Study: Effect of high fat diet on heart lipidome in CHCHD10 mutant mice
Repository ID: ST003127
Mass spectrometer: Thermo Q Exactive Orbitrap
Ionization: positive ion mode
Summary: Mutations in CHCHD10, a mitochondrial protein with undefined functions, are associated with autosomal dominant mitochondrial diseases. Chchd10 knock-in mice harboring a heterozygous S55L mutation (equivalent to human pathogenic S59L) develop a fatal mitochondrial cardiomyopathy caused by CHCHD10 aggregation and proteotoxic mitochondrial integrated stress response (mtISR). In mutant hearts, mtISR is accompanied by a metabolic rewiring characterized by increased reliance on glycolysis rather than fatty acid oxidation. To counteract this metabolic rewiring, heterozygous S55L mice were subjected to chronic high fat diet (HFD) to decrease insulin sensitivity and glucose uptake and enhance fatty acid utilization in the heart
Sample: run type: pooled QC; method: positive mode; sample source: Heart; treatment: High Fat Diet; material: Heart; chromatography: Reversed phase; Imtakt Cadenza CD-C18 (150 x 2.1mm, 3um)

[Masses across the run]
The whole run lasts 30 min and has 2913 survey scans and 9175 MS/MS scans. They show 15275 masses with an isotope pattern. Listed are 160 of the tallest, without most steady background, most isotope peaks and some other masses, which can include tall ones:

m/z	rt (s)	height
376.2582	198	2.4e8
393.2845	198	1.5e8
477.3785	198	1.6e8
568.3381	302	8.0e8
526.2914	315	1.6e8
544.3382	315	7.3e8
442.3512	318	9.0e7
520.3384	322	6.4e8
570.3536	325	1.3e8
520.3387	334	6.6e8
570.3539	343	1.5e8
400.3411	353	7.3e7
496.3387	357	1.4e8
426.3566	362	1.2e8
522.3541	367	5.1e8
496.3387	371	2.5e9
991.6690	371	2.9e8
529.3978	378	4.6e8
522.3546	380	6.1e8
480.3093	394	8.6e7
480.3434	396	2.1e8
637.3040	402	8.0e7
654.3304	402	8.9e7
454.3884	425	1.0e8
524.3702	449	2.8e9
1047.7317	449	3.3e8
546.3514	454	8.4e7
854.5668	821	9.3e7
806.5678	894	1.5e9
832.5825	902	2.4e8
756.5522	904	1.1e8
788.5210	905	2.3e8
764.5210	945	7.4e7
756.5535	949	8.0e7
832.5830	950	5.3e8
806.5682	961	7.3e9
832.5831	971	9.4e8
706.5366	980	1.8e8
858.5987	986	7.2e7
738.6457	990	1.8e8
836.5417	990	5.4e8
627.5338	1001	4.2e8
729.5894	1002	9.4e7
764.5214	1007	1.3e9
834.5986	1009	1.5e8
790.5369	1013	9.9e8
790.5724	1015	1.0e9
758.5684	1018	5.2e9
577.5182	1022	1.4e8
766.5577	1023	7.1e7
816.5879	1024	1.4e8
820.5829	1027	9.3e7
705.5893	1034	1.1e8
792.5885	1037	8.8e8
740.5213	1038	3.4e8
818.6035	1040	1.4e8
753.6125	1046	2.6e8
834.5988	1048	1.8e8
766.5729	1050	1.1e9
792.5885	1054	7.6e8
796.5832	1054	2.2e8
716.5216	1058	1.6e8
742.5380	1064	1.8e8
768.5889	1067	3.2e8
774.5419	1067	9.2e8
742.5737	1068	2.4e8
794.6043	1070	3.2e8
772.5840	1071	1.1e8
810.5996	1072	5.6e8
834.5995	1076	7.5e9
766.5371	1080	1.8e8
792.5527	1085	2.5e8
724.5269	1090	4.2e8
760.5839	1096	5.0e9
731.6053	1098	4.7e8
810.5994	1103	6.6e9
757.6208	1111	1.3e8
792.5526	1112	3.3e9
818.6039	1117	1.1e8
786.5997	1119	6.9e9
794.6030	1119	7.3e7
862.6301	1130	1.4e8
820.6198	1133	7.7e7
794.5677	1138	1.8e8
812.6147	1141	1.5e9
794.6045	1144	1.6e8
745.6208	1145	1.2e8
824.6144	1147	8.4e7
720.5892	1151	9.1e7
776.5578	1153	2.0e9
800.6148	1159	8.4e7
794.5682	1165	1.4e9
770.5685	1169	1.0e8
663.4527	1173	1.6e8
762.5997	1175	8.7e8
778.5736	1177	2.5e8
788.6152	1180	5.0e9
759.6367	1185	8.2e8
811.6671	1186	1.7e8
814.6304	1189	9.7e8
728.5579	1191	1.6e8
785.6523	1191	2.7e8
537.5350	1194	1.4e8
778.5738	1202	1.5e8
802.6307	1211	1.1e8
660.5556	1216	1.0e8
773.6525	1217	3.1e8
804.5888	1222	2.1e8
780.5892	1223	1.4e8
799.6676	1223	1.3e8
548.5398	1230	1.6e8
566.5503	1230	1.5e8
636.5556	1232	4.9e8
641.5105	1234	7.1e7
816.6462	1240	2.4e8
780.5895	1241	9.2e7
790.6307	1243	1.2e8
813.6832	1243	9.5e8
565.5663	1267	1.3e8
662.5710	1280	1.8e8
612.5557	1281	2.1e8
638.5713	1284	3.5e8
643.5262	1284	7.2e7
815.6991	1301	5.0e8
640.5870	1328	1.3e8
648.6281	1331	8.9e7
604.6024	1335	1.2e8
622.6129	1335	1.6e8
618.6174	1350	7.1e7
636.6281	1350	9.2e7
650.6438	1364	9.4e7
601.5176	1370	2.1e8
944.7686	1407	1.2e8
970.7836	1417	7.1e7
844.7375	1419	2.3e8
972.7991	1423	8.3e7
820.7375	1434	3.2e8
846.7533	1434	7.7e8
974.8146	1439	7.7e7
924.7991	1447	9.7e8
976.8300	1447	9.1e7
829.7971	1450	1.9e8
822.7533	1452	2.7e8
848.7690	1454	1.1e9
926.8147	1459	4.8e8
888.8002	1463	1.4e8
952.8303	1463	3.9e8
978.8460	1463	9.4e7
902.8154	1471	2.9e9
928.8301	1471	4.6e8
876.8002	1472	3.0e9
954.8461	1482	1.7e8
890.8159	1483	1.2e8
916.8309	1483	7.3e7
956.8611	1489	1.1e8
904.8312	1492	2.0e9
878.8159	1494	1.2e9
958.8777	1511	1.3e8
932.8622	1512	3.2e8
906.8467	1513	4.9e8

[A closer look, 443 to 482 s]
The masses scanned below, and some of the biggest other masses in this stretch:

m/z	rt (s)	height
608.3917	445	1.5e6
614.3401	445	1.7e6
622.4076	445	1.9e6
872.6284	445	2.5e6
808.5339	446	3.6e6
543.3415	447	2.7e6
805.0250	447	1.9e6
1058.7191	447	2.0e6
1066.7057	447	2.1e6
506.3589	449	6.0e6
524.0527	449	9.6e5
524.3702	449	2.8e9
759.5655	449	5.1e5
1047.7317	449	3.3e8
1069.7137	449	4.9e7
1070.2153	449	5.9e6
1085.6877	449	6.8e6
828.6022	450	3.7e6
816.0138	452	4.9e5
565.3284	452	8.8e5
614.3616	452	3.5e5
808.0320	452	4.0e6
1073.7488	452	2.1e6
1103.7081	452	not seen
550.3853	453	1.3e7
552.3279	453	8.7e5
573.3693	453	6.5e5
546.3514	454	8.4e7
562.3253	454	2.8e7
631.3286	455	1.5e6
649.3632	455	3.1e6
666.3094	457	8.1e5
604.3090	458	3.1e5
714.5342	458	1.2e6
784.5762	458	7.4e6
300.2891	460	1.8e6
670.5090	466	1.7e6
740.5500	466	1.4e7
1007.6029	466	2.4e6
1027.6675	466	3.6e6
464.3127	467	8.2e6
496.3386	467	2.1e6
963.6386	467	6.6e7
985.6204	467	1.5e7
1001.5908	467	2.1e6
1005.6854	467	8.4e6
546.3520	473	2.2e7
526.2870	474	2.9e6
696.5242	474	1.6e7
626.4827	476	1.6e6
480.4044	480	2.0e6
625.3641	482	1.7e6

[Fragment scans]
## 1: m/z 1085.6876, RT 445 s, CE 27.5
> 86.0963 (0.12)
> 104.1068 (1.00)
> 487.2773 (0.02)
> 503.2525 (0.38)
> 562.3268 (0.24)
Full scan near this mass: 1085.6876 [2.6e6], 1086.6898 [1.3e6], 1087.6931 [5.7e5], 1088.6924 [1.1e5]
Tentative composition C52H108KN2O14P2+. This ion alone may not settle the call. (p = 0.90).
Peaks:
104.1068: C5H14NO+
86.0963: C5H12N+

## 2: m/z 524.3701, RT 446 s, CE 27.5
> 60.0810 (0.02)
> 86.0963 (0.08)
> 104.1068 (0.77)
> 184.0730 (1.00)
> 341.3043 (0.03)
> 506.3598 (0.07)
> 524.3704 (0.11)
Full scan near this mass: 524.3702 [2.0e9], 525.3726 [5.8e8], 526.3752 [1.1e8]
Lipid: LPC 18:0 (C26H54NO7P, [M+H]+).
Peaks:
524.3704: precursor
506.3598: C26H53NO6P+ (loss of H2O)
104.1068: C5H14NO+
86.0963: C5H12N+

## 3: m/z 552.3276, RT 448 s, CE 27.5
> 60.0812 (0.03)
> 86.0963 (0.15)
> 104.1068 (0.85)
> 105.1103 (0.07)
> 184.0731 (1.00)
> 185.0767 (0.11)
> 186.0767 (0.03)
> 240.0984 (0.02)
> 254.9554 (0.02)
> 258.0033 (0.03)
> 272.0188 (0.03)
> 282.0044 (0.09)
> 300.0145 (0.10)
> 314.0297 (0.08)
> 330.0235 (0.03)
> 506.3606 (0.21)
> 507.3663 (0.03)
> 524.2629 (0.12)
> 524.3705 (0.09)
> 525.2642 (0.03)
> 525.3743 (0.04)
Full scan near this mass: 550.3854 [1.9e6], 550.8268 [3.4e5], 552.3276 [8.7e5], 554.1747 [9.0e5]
Tentative formulas, best first: C28H46N3O8+ 0.15. Small ions: 104.1068 C5H14NO+, 86.0963 C5H12N+. Often a marker: 104.1068 (choline); isomers are possible.

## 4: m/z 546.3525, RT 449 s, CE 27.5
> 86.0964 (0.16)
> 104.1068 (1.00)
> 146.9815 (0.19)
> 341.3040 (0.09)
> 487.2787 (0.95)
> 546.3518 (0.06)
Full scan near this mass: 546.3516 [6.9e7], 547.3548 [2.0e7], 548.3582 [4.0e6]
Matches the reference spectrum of LPC 18:0: C26H54NO7P, ion [M+Na]+. Class: lysophosphatidylcholine.
Peaks:
546.3518: precursor
487.2787: C23H45NaO7P+ (loss of C3H9N)
341.3040: C21H41O3+
146.9815: C2H5NaO4P+
104.1068: C5H14NO+
86.0964: C5H12N+

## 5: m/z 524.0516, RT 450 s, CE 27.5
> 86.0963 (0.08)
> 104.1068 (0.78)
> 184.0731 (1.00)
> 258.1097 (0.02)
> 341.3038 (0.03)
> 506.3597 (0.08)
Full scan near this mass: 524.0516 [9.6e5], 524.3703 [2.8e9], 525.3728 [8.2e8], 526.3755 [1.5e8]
Tentative formulas, best first: C17H18NO18+ 0.73. Small ions: 104.1068 C5H14NO+, 86.0963 C5H12N+. Often a marker: 104.1068 (choline); isomers are possible. The spectrum may be mixed.

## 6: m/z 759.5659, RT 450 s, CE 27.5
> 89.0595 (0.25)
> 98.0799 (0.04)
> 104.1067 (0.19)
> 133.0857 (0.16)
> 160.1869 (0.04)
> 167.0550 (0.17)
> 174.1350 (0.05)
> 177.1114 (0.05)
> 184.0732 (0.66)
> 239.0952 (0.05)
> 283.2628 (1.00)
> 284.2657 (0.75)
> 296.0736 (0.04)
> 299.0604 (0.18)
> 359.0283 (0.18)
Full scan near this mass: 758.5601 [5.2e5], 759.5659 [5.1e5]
Small ions: 133.0857 C6H13O3+, 104.1067 C5H14NO+, 89.0595 C4H9O2+. Often a marker: 133.0857 (polyethylene glycol unit), 104.1067 (choline), 89.0595 (polyethylene glycol unit); isomers are possible.

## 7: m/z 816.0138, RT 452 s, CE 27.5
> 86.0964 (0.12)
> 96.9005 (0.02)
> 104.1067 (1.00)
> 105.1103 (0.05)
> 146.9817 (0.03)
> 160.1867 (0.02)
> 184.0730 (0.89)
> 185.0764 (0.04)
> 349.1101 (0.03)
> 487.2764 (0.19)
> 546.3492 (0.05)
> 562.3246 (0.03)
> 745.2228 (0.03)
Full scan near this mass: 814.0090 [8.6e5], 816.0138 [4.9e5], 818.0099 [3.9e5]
Small ions: 104.1067 C5H14NO+, 86.0964 C5H12N+. Often a marker: 104.1067 (choline); isomers are possible.

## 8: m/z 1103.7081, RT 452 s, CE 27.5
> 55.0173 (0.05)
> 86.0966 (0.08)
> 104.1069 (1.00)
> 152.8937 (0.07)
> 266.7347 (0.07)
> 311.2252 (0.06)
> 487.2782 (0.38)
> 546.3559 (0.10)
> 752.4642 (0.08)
Tentative composition C58H104N4NaO10S2+. This ion alone may not settle the call. (p = 0.62).
Peaks:
104.1069: C5H14NO+
86.0966: C5H12N+
55.0173: C3H3O+

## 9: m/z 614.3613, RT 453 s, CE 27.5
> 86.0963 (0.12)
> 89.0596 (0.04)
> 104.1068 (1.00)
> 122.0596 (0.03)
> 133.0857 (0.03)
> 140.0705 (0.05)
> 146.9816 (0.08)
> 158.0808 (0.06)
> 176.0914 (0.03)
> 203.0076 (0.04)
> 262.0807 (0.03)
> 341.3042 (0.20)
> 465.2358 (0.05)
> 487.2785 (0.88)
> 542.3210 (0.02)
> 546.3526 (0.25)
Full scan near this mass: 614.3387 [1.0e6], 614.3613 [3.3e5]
Small ions: 158.0808 C7H12NO3+, 104.1068 C5H14NO+, 86.0963 C5H12N+. Often a marker: 104.1068 (choline); isomers are possible. The spectrum may be mixed.

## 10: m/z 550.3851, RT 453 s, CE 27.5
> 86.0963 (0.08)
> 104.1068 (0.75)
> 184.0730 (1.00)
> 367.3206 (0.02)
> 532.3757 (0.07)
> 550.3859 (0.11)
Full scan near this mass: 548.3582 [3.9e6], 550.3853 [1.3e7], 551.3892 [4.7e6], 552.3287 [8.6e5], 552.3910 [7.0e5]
LPC 20:1, C28H56NO7P, [M+H]+; lysophosphatidylcholine by its class-specific fragments. Double-bond position and branching are not determined.
Peaks:
550.3859: precursor
532.3757: C28H55NO6P+ (loss of H2O)
104.1068: C5H14NO+
86.0963: C5H12N+

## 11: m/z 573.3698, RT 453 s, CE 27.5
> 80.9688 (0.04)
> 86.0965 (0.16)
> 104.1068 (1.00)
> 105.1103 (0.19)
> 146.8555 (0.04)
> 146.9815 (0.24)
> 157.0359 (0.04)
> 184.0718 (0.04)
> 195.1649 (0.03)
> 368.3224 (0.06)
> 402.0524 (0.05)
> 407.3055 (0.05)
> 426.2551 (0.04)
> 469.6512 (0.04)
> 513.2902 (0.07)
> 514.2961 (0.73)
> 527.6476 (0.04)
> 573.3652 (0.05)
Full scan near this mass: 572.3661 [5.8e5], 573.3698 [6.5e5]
Losses from the precursor: C3H9N to 514.2961. Small ions: 104.1068 C5H14NO+, 86.0965 C5H12N+. Often a marker: 104.1068 (choline); isomers are possible.

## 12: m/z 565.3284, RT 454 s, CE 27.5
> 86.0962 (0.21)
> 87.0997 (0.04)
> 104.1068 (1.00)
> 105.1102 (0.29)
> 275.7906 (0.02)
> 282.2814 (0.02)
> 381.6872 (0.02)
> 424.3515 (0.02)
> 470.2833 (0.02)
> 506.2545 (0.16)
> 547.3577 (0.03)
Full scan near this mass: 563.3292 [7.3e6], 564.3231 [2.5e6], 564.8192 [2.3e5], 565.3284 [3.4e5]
Losses from the precursor: C3H9N to 506.2545. Small ions: 104.1068 C5H14NO+, 86.0962 C5H12N+. Often a marker: 104.1068 (choline); isomers are possible.

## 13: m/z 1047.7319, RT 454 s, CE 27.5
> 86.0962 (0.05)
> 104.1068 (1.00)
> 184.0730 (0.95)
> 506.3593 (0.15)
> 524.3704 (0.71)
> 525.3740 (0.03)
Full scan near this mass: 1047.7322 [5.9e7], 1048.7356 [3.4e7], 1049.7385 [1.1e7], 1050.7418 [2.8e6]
Comes out with scan 2, and together they fit one molecule, C26H54NO7P, as [M+H]+ there and [2M+H]+ here. The ion is then C52H109N2O14P2+.
Peaks:
506.3593: C26H53NO6P+
104.1068: C5H14NO+
86.0962: C5H12N+

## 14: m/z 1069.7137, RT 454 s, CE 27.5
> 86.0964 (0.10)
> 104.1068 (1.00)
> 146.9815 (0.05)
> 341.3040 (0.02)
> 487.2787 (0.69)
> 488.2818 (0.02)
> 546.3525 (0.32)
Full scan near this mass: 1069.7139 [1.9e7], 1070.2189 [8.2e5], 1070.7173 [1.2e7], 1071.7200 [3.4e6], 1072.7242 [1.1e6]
Comes out with scan 2, and together they fit one molecule, C26H54NO7P, as [M+H]+ there and [2M+Na]+ here. The ion is then C52H108N2NaO14P2+.
Peaks:
146.9815: C2H5NaO4P+
104.1068: C5H14NO+
86.0964: C5H12N+

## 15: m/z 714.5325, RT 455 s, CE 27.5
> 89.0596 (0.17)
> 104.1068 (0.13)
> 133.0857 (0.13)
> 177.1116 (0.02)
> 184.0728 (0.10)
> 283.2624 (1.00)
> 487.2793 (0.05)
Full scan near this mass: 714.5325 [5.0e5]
Ion C36H76NO12+, likely [M+NH4]+ of C36H72O12; structure open. (p = 0.96). Likely class: Fatty Acyls.
Possible structures for C36H72O12 [M+NH4]+ (probability):
0.51 CCCCCCCCCCCCCCCC(=O)OCCOCCOCCOCCOCCOCCOCCOCCOCCOCCO
0.49 not listed
Peaks:
283.2624: C18H35O2+
133.0857: C6H13O3+
89.0596: C4H9O2+

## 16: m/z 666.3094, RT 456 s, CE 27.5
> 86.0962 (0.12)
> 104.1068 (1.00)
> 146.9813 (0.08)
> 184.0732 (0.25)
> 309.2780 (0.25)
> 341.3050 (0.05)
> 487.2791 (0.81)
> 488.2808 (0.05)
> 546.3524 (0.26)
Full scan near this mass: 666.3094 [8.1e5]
Small ions: 104.1068 C5H14NO+, 86.0962 C5H12N+. Often a marker: 104.1068 (choline); isomers are possible.

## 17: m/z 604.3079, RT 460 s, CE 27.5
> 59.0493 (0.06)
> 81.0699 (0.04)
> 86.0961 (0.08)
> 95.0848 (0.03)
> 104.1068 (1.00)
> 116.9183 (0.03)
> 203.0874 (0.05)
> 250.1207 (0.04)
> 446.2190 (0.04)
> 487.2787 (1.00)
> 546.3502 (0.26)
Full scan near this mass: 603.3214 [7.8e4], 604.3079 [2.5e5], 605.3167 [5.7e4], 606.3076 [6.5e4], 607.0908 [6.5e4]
Small ions: 104.1068 C5H14NO+, 86.0961 C5H12N+, 59.0493 C3H7O+. Often a marker: 104.1068 (choline); isomers are possible.

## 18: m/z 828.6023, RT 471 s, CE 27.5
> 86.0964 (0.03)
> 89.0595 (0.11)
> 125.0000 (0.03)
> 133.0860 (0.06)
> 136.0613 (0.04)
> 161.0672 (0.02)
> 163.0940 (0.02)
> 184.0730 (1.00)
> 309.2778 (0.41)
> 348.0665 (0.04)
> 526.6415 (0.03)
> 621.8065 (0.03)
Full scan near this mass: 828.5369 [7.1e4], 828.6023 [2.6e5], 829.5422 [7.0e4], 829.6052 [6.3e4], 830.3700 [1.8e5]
Small ions: 133.0860 C6H13O3+, 89.0595 C4H9O2+.

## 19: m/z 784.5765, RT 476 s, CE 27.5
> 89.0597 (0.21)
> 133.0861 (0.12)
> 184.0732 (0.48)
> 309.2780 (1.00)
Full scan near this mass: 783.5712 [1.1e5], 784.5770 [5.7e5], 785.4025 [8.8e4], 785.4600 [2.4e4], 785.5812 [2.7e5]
Small ions: 133.0861 C6H13O3+, 89.0597 C4H9O2+. Often a marker: 89.0597 (polyethylene glycol unit); isomers are possible.

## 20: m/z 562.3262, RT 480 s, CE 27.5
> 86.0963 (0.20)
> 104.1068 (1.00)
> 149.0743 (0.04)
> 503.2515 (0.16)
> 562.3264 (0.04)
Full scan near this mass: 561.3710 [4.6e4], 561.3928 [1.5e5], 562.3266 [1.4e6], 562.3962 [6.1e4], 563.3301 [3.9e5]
This mass peaks at the same time as that of scan 4, and together they fit one molecule, C26H54NO7P, as [M+Na]+ there and [M+K]+ here. A weak lead: LPC 18:0, C26H54NO7P, [M+K]+. (p = 0.56).
Peaks:
562.3264: precursor
503.2515: C23H45KO7P+ (loss of C3H9N)
104.1068: C5H14NO+
86.0963: C5H12N+

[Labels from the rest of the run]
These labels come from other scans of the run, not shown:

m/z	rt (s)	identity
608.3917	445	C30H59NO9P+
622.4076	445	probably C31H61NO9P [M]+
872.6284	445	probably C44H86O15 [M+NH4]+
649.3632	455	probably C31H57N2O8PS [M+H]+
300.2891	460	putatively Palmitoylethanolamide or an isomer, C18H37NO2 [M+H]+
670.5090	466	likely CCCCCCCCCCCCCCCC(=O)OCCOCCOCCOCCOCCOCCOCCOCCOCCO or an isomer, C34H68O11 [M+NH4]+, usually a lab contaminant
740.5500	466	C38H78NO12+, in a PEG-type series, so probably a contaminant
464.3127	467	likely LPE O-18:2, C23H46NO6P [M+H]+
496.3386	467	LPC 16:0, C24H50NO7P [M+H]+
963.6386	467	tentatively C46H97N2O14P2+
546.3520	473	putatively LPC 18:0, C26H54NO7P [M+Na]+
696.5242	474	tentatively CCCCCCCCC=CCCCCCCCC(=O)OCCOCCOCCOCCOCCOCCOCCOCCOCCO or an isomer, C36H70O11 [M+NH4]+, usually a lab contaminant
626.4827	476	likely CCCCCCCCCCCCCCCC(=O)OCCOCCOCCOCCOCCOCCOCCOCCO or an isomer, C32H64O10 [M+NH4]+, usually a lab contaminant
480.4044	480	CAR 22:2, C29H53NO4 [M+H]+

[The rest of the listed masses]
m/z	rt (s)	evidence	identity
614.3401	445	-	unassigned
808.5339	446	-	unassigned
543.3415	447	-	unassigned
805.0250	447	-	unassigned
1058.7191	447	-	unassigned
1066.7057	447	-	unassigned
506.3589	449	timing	probably [M+H-H2O]+ of the molecule that gives 524.3702 (LPC 18:0)
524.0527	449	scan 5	unassigned
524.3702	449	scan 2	LPC 18:0, C26H54NO7P [M+H]+
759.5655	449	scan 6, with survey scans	probably an isotope peak of 758.5605
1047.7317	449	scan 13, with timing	probably [2M+H]+ of the molecule that gives 524.3702 (LPC 18:0)
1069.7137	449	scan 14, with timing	probably [2M+Na]+ of the molecule that gives 524.3702 (LPC 18:0)
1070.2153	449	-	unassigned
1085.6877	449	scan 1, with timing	probably [2M+K]+ of the molecule that gives 524.3702 (LPC 18:0)
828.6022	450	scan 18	unassigned
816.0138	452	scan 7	unassigned
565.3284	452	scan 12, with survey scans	probably an isotope peak of 562.3253
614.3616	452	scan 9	unassigned
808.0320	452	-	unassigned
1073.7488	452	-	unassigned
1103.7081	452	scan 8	tentatively C58H104N4NaO10S2+ (not in the survey scan, so doubtful)
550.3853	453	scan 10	LPC 20:1, C28H56NO7P [M+H]+
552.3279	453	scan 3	unassigned
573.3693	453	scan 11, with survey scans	probably an isotope peak of 572.3671
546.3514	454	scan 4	putatively LPC 18:0, C26H54NO7P [M+Na]+
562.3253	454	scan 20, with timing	probably [M+K]+ of the molecule that gives 546.3514 (putatively LPC 18:0)
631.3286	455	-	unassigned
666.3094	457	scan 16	unassigned
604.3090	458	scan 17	unassigned
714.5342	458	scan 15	probably C36H72O12 [M+NH4]+
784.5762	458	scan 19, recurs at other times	unassigned (perhaps background, or a peak's tail)
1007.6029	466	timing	probably [M+2Na-H]+ of the molecule that gives 963.6386 (tentatively C46H96N2O14P2)
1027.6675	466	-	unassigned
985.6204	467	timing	probably [M+Na]+ of the molecule that gives 963.6386 (tentatively C46H96N2O14P2)
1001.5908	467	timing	probably [M+K]+ of the molecule that gives 963.6386 (tentatively C46H96N2O14P2)
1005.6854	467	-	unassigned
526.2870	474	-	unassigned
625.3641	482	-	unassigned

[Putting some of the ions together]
- At 449 s, 5 masses probably come from one molecule, LPC 18:0 (C26H54NO7P): 524.3702 [M+H]+, 506.3589 [M+H-H2O]+, 1047.7317 [2M+H]+, 1069.7137 [2M+Na]+ and 1085.6877 [2M+K]+.
- At 454 s, 2 masses probably come from one molecule, putatively LPC 18:0 (C26H54NO7P): 546.3514 [M+Na]+ and 562.3253 [M+K]+.
- At 467 s, 4 masses probably come from one molecule, C46H96N2O14P2: 963.6386 [M+H]+, 985.6204 [M+Na]+, 1001.5908 [M+K]+ and 1007.6029 [M+2Na-H]+.